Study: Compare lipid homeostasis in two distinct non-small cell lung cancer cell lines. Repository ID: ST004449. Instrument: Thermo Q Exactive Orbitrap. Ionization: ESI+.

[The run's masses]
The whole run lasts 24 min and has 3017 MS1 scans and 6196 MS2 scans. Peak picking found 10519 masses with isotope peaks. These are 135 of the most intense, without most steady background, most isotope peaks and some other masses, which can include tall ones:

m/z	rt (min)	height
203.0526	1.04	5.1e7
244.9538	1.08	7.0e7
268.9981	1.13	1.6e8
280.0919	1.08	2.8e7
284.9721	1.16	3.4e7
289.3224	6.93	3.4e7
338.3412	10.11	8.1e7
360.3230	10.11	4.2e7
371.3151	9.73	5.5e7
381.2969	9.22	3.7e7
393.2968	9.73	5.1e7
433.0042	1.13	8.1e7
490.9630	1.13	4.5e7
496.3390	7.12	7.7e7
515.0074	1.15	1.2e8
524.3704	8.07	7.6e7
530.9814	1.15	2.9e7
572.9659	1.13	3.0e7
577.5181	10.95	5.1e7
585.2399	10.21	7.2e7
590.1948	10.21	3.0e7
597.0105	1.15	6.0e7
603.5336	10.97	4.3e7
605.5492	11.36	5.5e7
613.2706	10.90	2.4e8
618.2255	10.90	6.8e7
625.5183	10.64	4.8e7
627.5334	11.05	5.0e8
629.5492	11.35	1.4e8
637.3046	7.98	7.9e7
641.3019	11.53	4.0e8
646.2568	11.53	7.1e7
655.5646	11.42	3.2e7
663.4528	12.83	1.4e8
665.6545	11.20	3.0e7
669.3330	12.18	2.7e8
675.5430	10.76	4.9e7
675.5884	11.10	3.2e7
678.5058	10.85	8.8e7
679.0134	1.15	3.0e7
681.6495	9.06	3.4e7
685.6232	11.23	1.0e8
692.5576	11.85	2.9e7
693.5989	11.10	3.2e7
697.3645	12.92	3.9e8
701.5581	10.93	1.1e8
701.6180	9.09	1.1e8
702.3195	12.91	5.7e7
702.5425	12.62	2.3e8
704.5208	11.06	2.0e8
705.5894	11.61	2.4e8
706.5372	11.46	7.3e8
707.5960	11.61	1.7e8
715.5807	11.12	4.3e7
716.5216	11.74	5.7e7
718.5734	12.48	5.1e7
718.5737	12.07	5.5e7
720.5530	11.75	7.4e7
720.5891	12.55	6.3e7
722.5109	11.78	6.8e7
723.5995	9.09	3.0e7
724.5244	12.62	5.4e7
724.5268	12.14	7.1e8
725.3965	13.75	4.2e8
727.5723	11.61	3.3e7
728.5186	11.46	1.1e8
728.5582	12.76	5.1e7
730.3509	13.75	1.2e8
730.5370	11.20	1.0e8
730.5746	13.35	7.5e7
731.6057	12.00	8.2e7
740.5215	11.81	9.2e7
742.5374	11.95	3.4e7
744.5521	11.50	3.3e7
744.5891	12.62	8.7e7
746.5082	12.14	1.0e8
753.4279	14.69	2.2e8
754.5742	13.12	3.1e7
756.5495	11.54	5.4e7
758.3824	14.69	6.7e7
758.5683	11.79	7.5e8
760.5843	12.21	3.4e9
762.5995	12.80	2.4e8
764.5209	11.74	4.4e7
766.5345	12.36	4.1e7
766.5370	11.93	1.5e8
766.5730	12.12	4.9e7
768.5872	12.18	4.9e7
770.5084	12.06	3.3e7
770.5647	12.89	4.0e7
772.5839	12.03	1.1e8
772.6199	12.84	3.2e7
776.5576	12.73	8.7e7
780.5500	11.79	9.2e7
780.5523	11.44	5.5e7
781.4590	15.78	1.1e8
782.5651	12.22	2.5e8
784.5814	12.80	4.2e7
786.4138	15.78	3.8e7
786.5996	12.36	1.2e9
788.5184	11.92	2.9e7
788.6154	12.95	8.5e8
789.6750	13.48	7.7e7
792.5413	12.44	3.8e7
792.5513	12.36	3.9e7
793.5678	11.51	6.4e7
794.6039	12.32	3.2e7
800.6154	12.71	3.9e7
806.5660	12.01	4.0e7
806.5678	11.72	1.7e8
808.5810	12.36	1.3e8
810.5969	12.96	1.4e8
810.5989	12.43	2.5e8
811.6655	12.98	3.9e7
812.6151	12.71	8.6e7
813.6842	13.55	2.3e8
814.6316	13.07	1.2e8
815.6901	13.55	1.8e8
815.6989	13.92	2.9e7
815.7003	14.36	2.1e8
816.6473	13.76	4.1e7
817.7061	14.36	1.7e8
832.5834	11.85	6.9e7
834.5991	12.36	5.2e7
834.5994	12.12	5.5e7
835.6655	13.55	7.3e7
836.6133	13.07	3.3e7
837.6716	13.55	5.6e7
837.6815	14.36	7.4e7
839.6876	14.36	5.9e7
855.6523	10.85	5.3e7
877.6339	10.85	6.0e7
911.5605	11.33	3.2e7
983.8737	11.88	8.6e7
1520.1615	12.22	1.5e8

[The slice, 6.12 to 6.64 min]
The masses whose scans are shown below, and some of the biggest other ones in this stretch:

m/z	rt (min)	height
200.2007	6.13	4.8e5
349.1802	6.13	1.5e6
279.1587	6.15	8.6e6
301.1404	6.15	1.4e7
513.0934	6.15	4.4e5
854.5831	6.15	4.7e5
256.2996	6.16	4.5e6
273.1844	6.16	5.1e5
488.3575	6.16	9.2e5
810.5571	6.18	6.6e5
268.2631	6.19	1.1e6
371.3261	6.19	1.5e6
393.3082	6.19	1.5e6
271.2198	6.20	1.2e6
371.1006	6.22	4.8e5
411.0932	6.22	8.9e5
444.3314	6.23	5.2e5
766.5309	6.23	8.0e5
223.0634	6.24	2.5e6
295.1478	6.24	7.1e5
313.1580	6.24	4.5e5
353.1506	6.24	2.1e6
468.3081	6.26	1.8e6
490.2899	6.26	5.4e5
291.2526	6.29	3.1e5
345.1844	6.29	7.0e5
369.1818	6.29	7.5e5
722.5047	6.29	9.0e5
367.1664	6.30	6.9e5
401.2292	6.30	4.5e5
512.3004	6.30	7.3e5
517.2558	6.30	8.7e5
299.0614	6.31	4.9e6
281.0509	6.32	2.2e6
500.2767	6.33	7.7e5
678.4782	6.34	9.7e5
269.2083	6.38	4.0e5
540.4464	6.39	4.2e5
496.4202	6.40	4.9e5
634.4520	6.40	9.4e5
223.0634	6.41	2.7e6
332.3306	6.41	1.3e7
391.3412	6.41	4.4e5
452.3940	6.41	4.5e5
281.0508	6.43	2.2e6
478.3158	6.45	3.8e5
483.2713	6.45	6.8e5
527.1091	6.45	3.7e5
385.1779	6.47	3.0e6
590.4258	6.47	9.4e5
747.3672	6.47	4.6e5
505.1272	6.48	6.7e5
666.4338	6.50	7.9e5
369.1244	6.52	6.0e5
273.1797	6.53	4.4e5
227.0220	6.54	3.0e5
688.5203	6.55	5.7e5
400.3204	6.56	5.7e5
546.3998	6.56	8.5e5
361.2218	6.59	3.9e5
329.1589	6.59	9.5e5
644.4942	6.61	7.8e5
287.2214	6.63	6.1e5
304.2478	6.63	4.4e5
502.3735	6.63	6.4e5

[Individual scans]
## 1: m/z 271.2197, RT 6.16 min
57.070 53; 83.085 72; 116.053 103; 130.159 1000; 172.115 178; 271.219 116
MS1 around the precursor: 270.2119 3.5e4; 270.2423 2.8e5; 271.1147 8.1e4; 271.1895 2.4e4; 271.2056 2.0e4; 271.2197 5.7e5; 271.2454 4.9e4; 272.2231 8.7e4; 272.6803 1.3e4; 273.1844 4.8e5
Ion C15H31N2S+, likely [M+H]+ of C15H30N2S; structure open. Likely class: Thioureas.
Peak formulas, by exact mass:
271.219 = C15H31N2S+ (precursor)
172.115 = C9H18NS+ (loss of C6H13N)
130.159 = C8H20N+
116.053 = C5H10NS+
83.085 = C6H11+
57.070 = C4H9+
Structure candidates for C15H30N2S [M+H]+, most likely first:
1,1-dibutyl-3-cyclohexylthiourea, CCCCN(CCCC)C(=S)NC1CCCCC1 (0.36)
3-cyclohexyl-1,1-bis(2-methylpropyl)thiourea, CC(C)CN(CC(C)C)C(=S)NC1CCCCC1 (0.15)
something else (0.49)

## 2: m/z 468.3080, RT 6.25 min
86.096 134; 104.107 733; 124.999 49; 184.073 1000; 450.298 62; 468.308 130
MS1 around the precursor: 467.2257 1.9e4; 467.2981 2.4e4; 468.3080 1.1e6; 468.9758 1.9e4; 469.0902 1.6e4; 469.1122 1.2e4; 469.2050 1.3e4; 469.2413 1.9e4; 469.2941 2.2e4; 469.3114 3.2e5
lysophosphatidylcholine; LPC 14:0; C22H46NO7P; [M+H]+.
Peak formulas, by exact mass:
468.308 = C22H47NO7P+ (precursor)
450.298 = C22H45NO6P+ (loss of H2O)
184.073 = C5H15NO4P+
124.999 = C2H6O4P+
104.107 = C5H14NO+
86.096 = C5H12N+

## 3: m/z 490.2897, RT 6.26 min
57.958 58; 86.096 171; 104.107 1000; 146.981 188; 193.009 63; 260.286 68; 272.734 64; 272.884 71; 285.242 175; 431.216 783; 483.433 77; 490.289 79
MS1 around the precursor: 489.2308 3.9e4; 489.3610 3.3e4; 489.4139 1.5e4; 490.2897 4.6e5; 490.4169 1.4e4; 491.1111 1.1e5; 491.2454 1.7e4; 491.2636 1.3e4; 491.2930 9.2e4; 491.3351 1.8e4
Elutes with scan 2, and together they fit one molecule, C22H46NO7P, as [M+H]+ there and [M+Na]+ here. C22H46NO7P, seen as [M+Na]+: LPC 14:0. Compound class: lysophosphatidylcholine.
Peak formulas, by exact mass:
490.289 = C22H46NNaO7P+ (precursor)
431.216 = C19H37NaO7P+ (loss of C3H9N)
285.242 = C17H33O3+
146.981 = C2H5NaO4P+
104.107 = C5H14NO+
86.096 = C5H12N+

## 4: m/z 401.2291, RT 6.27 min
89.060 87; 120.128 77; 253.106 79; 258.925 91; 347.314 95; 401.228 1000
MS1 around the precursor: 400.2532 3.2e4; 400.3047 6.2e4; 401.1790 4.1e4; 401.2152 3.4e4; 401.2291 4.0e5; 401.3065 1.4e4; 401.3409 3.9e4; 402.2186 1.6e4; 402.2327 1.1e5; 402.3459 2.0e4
Ion formula probably C22H34NaO5+. This scan alone may not settle the call.

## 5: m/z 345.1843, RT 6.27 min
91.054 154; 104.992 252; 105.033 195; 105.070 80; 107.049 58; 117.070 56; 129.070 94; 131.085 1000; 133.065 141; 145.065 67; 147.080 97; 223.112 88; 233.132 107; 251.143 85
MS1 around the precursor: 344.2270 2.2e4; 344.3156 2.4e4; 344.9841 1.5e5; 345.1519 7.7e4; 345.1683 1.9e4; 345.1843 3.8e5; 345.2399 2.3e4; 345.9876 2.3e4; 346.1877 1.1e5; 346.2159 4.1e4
Ion formula probably C24H25O2+.
Peak formulas, by exact mass:
251.143 = C18H19O+ (loss of C6H6O)
233.132 = C18H17+
223.112 = C16H15O+
147.080 = C10H11O+
145.065 = C10H9O+
133.065 = C9H9O+
131.085 = C10H11+
129.070 = C10H9+
117.070 = C9H9+
107.049 = C7H7O+
105.070 = C8H9+
105.033 = C7H5O+
91.054 = C7H7+

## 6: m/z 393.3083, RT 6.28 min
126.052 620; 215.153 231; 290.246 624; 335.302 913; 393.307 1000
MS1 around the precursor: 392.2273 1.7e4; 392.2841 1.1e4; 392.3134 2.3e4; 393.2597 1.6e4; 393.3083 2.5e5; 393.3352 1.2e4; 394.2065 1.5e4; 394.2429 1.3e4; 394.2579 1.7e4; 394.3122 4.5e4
Tentatively Myristamidopropyl betaine, CCCCCCCCCCCCCC(=O)NCCC[N+](C)(C)CC(=O)[O-] or a related isomer (C21H42N2O3, [M+Na]+). Likely class: Carboxylic acids and derivatives.
Peak formulas, by exact mass:
393.307 = C21H42N2NaO3+ (precursor)
335.302 = C19H40N2NaO+ (loss of C2H2O2)
290.246 = C17H33NNaO+
126.052 = C4H9NNaO2+
Structure candidates for C21H42N2O3 [M+Na]+, most likely first:
Myristamidopropyl betaine, CCCCCCCCCCCCCC(=O)NCCC[N+](C)(C)CC(=O)[O-] (0.12)
something else (0.88)

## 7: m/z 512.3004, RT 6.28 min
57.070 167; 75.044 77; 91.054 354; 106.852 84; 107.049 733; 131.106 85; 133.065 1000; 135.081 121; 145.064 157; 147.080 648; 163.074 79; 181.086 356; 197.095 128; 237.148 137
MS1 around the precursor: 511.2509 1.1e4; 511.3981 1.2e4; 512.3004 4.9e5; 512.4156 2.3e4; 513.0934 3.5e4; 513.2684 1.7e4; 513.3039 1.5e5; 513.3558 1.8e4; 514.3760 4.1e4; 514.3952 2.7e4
Ion formula probably C30H42NO6+.
Peak formulas, by exact mass:
237.148 = C14H21O3+
197.095 = C14H13O+
181.086 = C10H13O3+
163.074 = C10H11O2+
147.080 = C10H11O+
145.064 = C10H9O+
135.081 = C9H11O+
133.065 = C9H9O+
131.106 = C7H15O2+
107.049 = C7H7O+
91.054 = C7H7+
75.044 = C3H7O2+
57.070 = C4H9+

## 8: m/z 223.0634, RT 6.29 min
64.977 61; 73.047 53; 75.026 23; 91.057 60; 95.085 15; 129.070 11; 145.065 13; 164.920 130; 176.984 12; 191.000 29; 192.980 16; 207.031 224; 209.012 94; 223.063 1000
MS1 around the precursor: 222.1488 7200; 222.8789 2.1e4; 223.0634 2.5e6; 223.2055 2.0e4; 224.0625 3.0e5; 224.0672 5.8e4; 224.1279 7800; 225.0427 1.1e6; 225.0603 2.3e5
Reads as siloxane background ion.

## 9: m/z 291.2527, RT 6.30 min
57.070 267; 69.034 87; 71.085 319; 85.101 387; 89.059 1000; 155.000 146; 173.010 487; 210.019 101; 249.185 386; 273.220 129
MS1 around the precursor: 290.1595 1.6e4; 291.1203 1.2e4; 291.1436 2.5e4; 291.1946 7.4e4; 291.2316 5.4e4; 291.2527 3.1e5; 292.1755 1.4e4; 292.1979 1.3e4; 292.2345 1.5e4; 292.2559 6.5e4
Tentatively 2-[2-(2-decoxyethoxy)ethoxy]ethanol, CCCCCCCCCCOCCOCCOCCO or a related isomer (C16H34O4, [M+H]+). Likely class: Organooxygen compounds.
Peak formulas, by exact mass:
85.101 = C6H13+
71.085 = C5H11+
69.034 = C4H5O+
57.070 = C4H9+

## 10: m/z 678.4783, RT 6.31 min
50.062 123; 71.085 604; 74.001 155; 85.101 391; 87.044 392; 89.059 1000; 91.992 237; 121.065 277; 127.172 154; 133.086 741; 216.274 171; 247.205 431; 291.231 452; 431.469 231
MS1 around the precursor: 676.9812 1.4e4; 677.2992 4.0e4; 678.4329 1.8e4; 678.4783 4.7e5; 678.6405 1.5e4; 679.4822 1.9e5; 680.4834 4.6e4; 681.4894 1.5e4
Ion C35H68NO11+, likely [M+NH4]+ of C35H64O11; structure open. Likely class: Phenol ethers.
Peak formulas, by exact mass:
291.231 = C19H31O2+
247.205 = C17H27O+
133.086 = C6H13O3+
121.065 = C8H9O+
89.059 = C4H9O2+
87.044 = C4H7O2+
85.101 = C6H13+
71.085 = C5H11+
Structure candidates for C35H64O11 [M+NH4]+, most likely first:
CCCCCCCCCc1ccc(OCCOCCOCCOCCOCCOCCOCCOCCOCCOCCO)cc1 (0.29)
CCCCCCC(C)(C)c1ccc(OCCOCCOCCOCCOCCOCCOCCOCCOCCOCCO)cc1 (0.14)
CC(C)C(C)CC(C)(C)c1ccc(OCCOCCOCCOCCOCCOCCOCCOCCOCCOCCO)cc1 (0.06)
CC(C)CCCCCCc1ccc(OCCOCCOCCOCCOCCOCCOCCOCCOCCOCCO)cc1 (0.03)
something else (0.48)

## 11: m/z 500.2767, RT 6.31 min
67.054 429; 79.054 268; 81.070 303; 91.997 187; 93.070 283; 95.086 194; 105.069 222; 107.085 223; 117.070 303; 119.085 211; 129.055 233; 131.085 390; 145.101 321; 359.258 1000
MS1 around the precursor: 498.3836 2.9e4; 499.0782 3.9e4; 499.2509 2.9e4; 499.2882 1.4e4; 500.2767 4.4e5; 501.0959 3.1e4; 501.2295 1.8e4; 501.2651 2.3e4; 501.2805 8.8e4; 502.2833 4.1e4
[M+H]+ of LPE 20:5, C25H42NO7P (rule-based lipid annotation). The chain is known only by its carbons and double bonds.
Peak formulas, by exact mass:
359.258 = C23H35O3+
145.101 = C11H13+
131.085 = C10H11+
129.055 = C6H9O3+
119.085 = C9H11+
117.070 = C9H9+
107.085 = C8H11+
105.069 = C8H9+
95.086 = C7H11+
93.070 = C7H9+
91.997 = CH2NO4+
81.070 = C6H9+
79.054 = C6H7+
67.054 = C5H7+

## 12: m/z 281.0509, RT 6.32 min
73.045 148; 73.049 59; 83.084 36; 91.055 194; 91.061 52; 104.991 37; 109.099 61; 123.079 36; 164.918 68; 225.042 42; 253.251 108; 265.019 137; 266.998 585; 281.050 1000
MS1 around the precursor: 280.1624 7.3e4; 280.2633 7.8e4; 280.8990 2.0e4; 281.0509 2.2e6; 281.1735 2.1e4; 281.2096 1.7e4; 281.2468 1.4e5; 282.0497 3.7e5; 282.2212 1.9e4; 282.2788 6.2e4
Reads as siloxane background ion.

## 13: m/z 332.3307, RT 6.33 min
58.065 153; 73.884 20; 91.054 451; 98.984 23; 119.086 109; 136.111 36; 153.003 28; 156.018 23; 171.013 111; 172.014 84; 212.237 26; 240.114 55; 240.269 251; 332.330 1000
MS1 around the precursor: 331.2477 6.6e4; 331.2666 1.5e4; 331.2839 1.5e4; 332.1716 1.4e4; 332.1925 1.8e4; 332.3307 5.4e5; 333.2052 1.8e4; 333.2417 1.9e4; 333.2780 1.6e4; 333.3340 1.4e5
Tentatively Benzyl-dimethyl-tetradecylammonium, CCCCCCCCCCCCCC[N+](C)(C)Cc1ccccc1 or a related isomer (C23H42N, [M]+). Likely class: Benzene and substituted derivatives.
Peak formulas, by exact mass:
332.330 = C23H42N+ (precursor)
240.269 = C16H34N+ (loss of C7H8)
212.237 = C14H30N+
136.111 = C9H14N+
119.086 = C9H11+
91.054 = C7H7+
58.065 = C3H8N+

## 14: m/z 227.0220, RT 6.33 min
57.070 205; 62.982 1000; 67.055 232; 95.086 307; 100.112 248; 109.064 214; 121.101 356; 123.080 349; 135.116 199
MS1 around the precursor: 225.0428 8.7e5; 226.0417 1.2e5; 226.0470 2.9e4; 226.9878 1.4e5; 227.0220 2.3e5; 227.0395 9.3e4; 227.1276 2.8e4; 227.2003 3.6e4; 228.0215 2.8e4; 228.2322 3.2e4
Fragments with one fitting formula: 67.055 C5H7+, 57.070 C4H9+. No formula scored well. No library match. The spectrum may be mixed.

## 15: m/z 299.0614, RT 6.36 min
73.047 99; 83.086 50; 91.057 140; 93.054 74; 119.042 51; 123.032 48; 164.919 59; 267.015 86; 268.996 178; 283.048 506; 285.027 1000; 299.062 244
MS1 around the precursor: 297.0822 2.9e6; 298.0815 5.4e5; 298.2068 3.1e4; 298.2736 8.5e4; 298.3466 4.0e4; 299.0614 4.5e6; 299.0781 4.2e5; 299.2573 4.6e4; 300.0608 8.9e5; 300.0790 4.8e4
Fragments with one fitting formula: 93.054 C3H9O3+, 83.086 C6H11+. No formula scored well. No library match.

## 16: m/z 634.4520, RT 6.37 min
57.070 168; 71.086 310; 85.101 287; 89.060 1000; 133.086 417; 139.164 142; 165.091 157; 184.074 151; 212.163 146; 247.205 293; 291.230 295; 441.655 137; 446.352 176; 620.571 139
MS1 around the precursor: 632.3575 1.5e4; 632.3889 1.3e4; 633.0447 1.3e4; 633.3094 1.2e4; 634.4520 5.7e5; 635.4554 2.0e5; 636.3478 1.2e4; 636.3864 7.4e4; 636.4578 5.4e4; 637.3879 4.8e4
Tentatively Nonoxynol-9, CCCCCCCCCc1ccc(OCCOCCOCCOCCOCCOCCOCCOCCOCCO)cc1 (C33H60O10, [M+NH4]+). Likely class: Phenol ethers.
Peak formulas, by exact mass:
291.230 = C19H31O2+
247.205 = C17H27O+
165.091 = C10H13O2+
133.086 = C6H13O3+
89.060 = C4H9O2+
85.101 = C6H13+
71.086 = C5H11+
57.070 = C4H9+
Structure candidates for C33H60O10 [M+NH4]+, most likely first:
Nonoxynol-9, CCCCCCCCCc1ccc(OCCOCCOCCOCCOCCOCCOCCOCCOCCO)cc1 (0.56)
something else (0.44)

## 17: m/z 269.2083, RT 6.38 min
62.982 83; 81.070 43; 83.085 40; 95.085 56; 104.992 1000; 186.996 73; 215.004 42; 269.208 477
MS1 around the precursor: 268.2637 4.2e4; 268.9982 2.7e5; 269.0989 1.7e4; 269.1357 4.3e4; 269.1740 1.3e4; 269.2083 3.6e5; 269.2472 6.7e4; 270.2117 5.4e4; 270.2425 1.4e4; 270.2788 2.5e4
The ion is C14H30NaO3+. This ion alone may not settle the call. Much of the strong signal is not assigned to this ion. The spectrum may be mixed.

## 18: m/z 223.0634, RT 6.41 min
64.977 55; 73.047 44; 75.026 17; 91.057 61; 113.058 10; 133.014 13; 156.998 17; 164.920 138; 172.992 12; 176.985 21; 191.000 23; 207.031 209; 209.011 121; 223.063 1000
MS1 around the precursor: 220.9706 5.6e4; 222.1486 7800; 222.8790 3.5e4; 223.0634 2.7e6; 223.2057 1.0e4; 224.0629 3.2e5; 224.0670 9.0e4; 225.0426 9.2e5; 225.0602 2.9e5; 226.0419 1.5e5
Reads as siloxane background ion.

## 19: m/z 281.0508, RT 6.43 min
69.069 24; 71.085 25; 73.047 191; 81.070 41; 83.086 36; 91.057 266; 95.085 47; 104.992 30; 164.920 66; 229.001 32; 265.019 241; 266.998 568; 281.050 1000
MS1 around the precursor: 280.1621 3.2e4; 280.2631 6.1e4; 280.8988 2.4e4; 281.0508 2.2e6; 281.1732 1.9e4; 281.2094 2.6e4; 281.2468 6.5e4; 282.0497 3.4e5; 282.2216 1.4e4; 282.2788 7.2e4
Reads as siloxane background ion.

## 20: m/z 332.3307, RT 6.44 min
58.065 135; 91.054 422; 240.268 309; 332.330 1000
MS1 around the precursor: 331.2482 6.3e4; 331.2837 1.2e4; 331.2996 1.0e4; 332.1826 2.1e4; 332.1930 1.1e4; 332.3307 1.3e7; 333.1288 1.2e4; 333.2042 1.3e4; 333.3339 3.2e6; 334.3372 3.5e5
Benzyl-dimethyl-tetradecylammonium, CCCCCCCCCCCCCC[N+](C)(C)Cc1ccccc1 or a close isomer (C23H42N, [M]+). Likely class: Benzene and substituted derivatives.
Peak formulas, by exact mass:
332.330 = C23H42N+ (precursor)
240.268 = C16H34N+ (loss of C7H8)
91.054 = C7H7+
58.065 = C3H8N+

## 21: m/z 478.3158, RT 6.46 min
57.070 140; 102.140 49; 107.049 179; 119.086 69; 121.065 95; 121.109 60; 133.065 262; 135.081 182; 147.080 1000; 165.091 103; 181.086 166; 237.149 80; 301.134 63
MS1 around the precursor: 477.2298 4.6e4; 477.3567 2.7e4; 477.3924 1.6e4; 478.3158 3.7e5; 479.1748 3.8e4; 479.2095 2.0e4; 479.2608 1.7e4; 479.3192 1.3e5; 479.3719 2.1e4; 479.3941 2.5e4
Ion formula probably C27H44NO6+.
Peak formulas, by exact mass:
237.149 = C14H21O3+
181.086 = C10H13O3+
165.091 = C10H13O2+
147.080 = C10H11O+
135.081 = C9H11O+
133.065 = C9H9O+
121.065 = C8H9O+
119.086 = C9H11+
107.049 = C7H7O+
57.070 = C4H9+

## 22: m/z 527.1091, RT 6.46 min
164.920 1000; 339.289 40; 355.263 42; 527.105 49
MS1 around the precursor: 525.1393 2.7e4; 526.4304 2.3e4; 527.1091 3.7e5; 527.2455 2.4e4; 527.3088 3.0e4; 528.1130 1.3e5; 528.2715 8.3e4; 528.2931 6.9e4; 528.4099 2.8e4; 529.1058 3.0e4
Reads as inorganic or metal-containing ion.

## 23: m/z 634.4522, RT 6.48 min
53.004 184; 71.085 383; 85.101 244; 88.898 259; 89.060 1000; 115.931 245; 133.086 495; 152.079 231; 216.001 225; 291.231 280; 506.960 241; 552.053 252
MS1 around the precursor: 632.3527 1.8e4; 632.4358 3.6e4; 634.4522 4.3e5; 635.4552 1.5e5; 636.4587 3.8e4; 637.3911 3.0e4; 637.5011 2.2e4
Tentatively Nonoxynol-9, CCCCCCCCCc1ccc(OCCOCCOCCOCCOCCOCCOCCOCCOCCO)cc1 (C33H60O10, [M+NH4]+). Likely class: Phenol ethers.
Peak formulas, by exact mass:
291.231 = C19H31O2+
133.086 = C6H13O3+
89.060 = C4H9O2+
85.101 = C6H13+
71.085 = C5H11+
Structure candidates for C33H60O10 [M+NH4]+, most likely first:
Nonoxynol-9, CCCCCCCCCc1ccc(OCCOCCOCCOCCOCCOCCOCCOCCOCCO)cc1 (0.67)
something else (0.33)

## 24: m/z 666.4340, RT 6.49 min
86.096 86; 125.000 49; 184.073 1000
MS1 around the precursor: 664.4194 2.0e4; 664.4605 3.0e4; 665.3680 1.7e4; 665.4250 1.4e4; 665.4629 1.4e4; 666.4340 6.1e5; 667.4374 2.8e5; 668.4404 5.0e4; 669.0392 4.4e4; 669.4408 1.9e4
A weak lead: PC 25:1;O2, C33H64NO10P, [M+H]+.
Peak formulas, by exact mass:
184.073 = C5H15NO4P+
125.000 = C2H6O4P+
86.096 = C5H12N+

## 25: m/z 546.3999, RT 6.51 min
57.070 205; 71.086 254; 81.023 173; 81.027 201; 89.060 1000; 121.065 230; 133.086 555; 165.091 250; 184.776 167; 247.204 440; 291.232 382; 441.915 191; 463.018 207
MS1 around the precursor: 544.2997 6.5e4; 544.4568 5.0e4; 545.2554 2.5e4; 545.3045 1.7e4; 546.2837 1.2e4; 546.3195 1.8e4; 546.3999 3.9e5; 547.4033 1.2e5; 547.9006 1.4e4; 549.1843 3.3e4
Ion C29H56NO8+, likely [M+NH4]+ of C29H52O8; structure open. Likely class: Phenol ethers.
Peak formulas, by exact mass:
291.232 = C19H31O2+
247.204 = C17H27O+
165.091 = C10H13O2+
121.065 = C8H9O+
71.086 = C5H11+
57.070 = C4H9+
Structure candidates for C29H52O8 [M+NH4]+, most likely first:
CCCCCCCCCc1ccc(OCCOCCOCCOCCOCCOCCOCCO)cc1 (0.49)
CCCCCCC(C)(C)c1ccc(OCCOCCOCCOCCOCCOCCOCCO)cc1 (0.06)
CCC(C)CCC(CC)c1ccc(OCCOCCOCCOCCOCCOCCOCCO)cc1 (0.05)
CC(C)CCCCCCc1ccc(OCCOCCOCCOCCOCCOCCOCCO)cc1 (0.03)
something else (0.37)

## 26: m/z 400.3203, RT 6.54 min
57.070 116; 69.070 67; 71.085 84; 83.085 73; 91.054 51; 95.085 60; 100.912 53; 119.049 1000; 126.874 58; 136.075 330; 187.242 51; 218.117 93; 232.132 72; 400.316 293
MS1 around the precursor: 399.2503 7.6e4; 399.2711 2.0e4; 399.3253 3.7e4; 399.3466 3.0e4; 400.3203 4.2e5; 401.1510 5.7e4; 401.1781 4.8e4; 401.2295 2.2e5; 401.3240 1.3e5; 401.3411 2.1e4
The ion is C26H42NO2+.
Peak formulas, by exact mass:
400.316 = C26H42NO2+ (precursor)
218.117 = C13H16NO2+
136.075 = C8H10NO+
119.049 = C8H7O+
95.085 = C7H11+
91.054 = C7H7+
83.085 = C6H11+
71.085 = C5H11+
69.070 = C5H9+
57.070 = C4H9+

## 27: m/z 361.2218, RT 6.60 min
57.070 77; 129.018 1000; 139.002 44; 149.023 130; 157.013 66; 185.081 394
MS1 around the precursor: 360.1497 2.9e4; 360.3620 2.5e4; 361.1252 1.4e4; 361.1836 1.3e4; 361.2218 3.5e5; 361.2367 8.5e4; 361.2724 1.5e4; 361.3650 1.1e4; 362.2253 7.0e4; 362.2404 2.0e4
[M+H]+ of Tributyl citrate (C18H32O7); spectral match. CCCCOC(=O)CC(O)(CC(=O)OCCCC)C(=O)OCCCC. (Organic acids and derivatives / Carboxylic acids and derivatives).
Peak formulas, by exact mass:
185.081 = C9H13O4+
157.013 = C6H5O5+
129.018 = C5H5O4+
57.070 = C4H9+ (*CCCC)

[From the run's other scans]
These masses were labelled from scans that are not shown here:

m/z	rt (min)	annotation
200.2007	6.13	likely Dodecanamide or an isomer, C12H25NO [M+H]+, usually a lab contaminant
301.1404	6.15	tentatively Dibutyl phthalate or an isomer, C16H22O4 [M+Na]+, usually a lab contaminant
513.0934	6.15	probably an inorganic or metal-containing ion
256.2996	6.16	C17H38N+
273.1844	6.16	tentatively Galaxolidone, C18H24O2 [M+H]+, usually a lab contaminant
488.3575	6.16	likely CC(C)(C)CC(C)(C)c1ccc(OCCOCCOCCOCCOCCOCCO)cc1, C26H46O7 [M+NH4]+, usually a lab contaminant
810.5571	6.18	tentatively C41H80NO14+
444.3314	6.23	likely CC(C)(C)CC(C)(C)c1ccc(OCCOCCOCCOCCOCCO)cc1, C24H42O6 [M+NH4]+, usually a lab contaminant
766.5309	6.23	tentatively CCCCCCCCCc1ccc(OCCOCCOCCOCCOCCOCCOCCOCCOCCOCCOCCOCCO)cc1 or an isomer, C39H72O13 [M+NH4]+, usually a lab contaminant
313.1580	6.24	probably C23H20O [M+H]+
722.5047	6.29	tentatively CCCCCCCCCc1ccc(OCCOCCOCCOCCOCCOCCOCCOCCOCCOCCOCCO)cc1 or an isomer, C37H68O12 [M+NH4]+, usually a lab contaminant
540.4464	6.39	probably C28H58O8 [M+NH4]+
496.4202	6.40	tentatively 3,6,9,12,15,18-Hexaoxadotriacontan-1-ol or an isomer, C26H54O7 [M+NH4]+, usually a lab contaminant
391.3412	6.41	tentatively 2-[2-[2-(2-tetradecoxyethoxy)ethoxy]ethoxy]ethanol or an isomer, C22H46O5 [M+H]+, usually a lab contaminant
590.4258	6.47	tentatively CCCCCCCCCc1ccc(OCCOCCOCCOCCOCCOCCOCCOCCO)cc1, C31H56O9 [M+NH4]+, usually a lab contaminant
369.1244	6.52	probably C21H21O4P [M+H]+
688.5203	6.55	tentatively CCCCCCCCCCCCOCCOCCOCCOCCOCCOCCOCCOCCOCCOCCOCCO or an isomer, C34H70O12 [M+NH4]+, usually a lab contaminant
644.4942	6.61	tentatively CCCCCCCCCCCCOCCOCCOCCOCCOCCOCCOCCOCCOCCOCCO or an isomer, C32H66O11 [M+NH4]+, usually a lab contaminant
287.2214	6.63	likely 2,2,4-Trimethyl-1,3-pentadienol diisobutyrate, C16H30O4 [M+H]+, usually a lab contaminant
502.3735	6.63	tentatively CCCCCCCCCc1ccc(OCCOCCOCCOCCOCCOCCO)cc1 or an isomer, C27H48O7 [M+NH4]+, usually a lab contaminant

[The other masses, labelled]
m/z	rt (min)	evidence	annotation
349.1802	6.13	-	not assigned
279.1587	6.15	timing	probably [M+H]+ of the molecule that gives 301.1404 (tentatively Dibutyl phthalate or an isomer), usually a lab contaminant
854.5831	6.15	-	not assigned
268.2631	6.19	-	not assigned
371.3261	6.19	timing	probably [M+H]+ of the molecule that gives 393.3082 (tentatively Myristamidopropyl betaine or an isomer), usually a lab contaminant
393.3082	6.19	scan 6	tentatively Myristamidopropyl betaine or an isomer, C21H42N2O3 [M+Na]+, usually a lab contaminant
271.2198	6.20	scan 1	probably C15H30N2S [M+H]+
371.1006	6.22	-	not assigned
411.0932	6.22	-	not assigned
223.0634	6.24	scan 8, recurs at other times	probably a siloxane background ion (perhaps background, or a peak's tail)
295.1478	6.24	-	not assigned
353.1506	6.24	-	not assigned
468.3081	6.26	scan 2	LPC 14:0, C22H46NO7P [M+H]+
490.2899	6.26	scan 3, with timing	probably [M+Na]+ of the molecule that gives 468.3081 (LPC 14:0)
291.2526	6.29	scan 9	tentatively 2-[2-(2-decoxyethoxy)ethoxy]ethanol or an isomer, C16H34O4 [M+H]+, usually a lab contaminant
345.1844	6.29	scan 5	tentatively C24H25O2+
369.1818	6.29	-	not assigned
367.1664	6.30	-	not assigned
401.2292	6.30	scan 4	tentatively C22H34NaO5+
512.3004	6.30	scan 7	tentatively C30H42NO6+
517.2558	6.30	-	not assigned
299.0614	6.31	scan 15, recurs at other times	not assigned (perhaps background, or a peak's tail)
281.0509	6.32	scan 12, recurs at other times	probably a siloxane background ion (perhaps background, or a peak's tail)
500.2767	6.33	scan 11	LPE 20:5, C25H42NO7P [M+H]+
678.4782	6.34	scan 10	probably C35H64O11 [M+NH4]+
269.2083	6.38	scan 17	probably C14H30NaO3+ (the spectrum may be mixed)
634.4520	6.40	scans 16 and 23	tentatively Nonoxynol-9, C33H60O10 [M+NH4]+, usually a lab contaminant
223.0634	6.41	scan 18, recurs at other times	probably a siloxane background ion (perhaps background, or a peak's tail)
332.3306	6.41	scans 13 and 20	Benzyl-dimethyl-tetradecylammonium or an isomer, C23H42N [M]+, usually a lab contaminant
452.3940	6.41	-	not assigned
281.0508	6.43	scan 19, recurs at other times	probably a siloxane background ion (perhaps background, or a peak's tail)
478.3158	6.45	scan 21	tentatively C27H44NO6+
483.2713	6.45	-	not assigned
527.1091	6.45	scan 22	probably an inorganic or metal-containing ion
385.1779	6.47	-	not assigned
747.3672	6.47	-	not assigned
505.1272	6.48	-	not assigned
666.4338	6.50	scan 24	tentatively PC 25:1;O2, C33H64NO10P [M+H]+
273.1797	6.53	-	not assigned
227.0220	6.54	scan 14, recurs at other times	not assigned (perhaps background, or a peak's tail)
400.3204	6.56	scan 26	C26H42NO2+
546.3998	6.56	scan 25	probably C29H52O8 [M+NH4]+
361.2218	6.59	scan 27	putatively Tributyl citrate, C18H32O7 [M+H]+, usually a lab contaminant
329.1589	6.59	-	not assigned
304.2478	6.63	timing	probably [M+NH4]+ of the molecule that gives 287.2214 (C16H30O4), usually a lab contaminant

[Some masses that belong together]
- At 6.15 min, 2 masses probably come from one molecule, tentatively Dibutyl phthalate or an isomer (C16H22O4), usually a lab contaminant: 301.1404 [M+Na]+ and 279.1587 [M+H]+.
- At 6.19 min, 2 masses probably come from one molecule, tentatively Myristamidopropyl betaine or an isomer (C21H42N2O3), usually a lab contaminant: 393.3082 [M+Na]+ and 371.3261 [M+H]+.
- At 6.26 min, 2 masses probably come from one molecule, LPC 14:0 (C22H46NO7P): 468.3081 [M+H]+ and 490.2899 [M+Na]+.
- At 6.63 min, 2 masses probably come from one molecule, likely 2,2,4-Trimethyl-1,3-pentadienol diisobutyrate (C16H30O4), usually a lab contaminant: 287.2214 [M+H]+ and 304.2478 [M+NH4]+.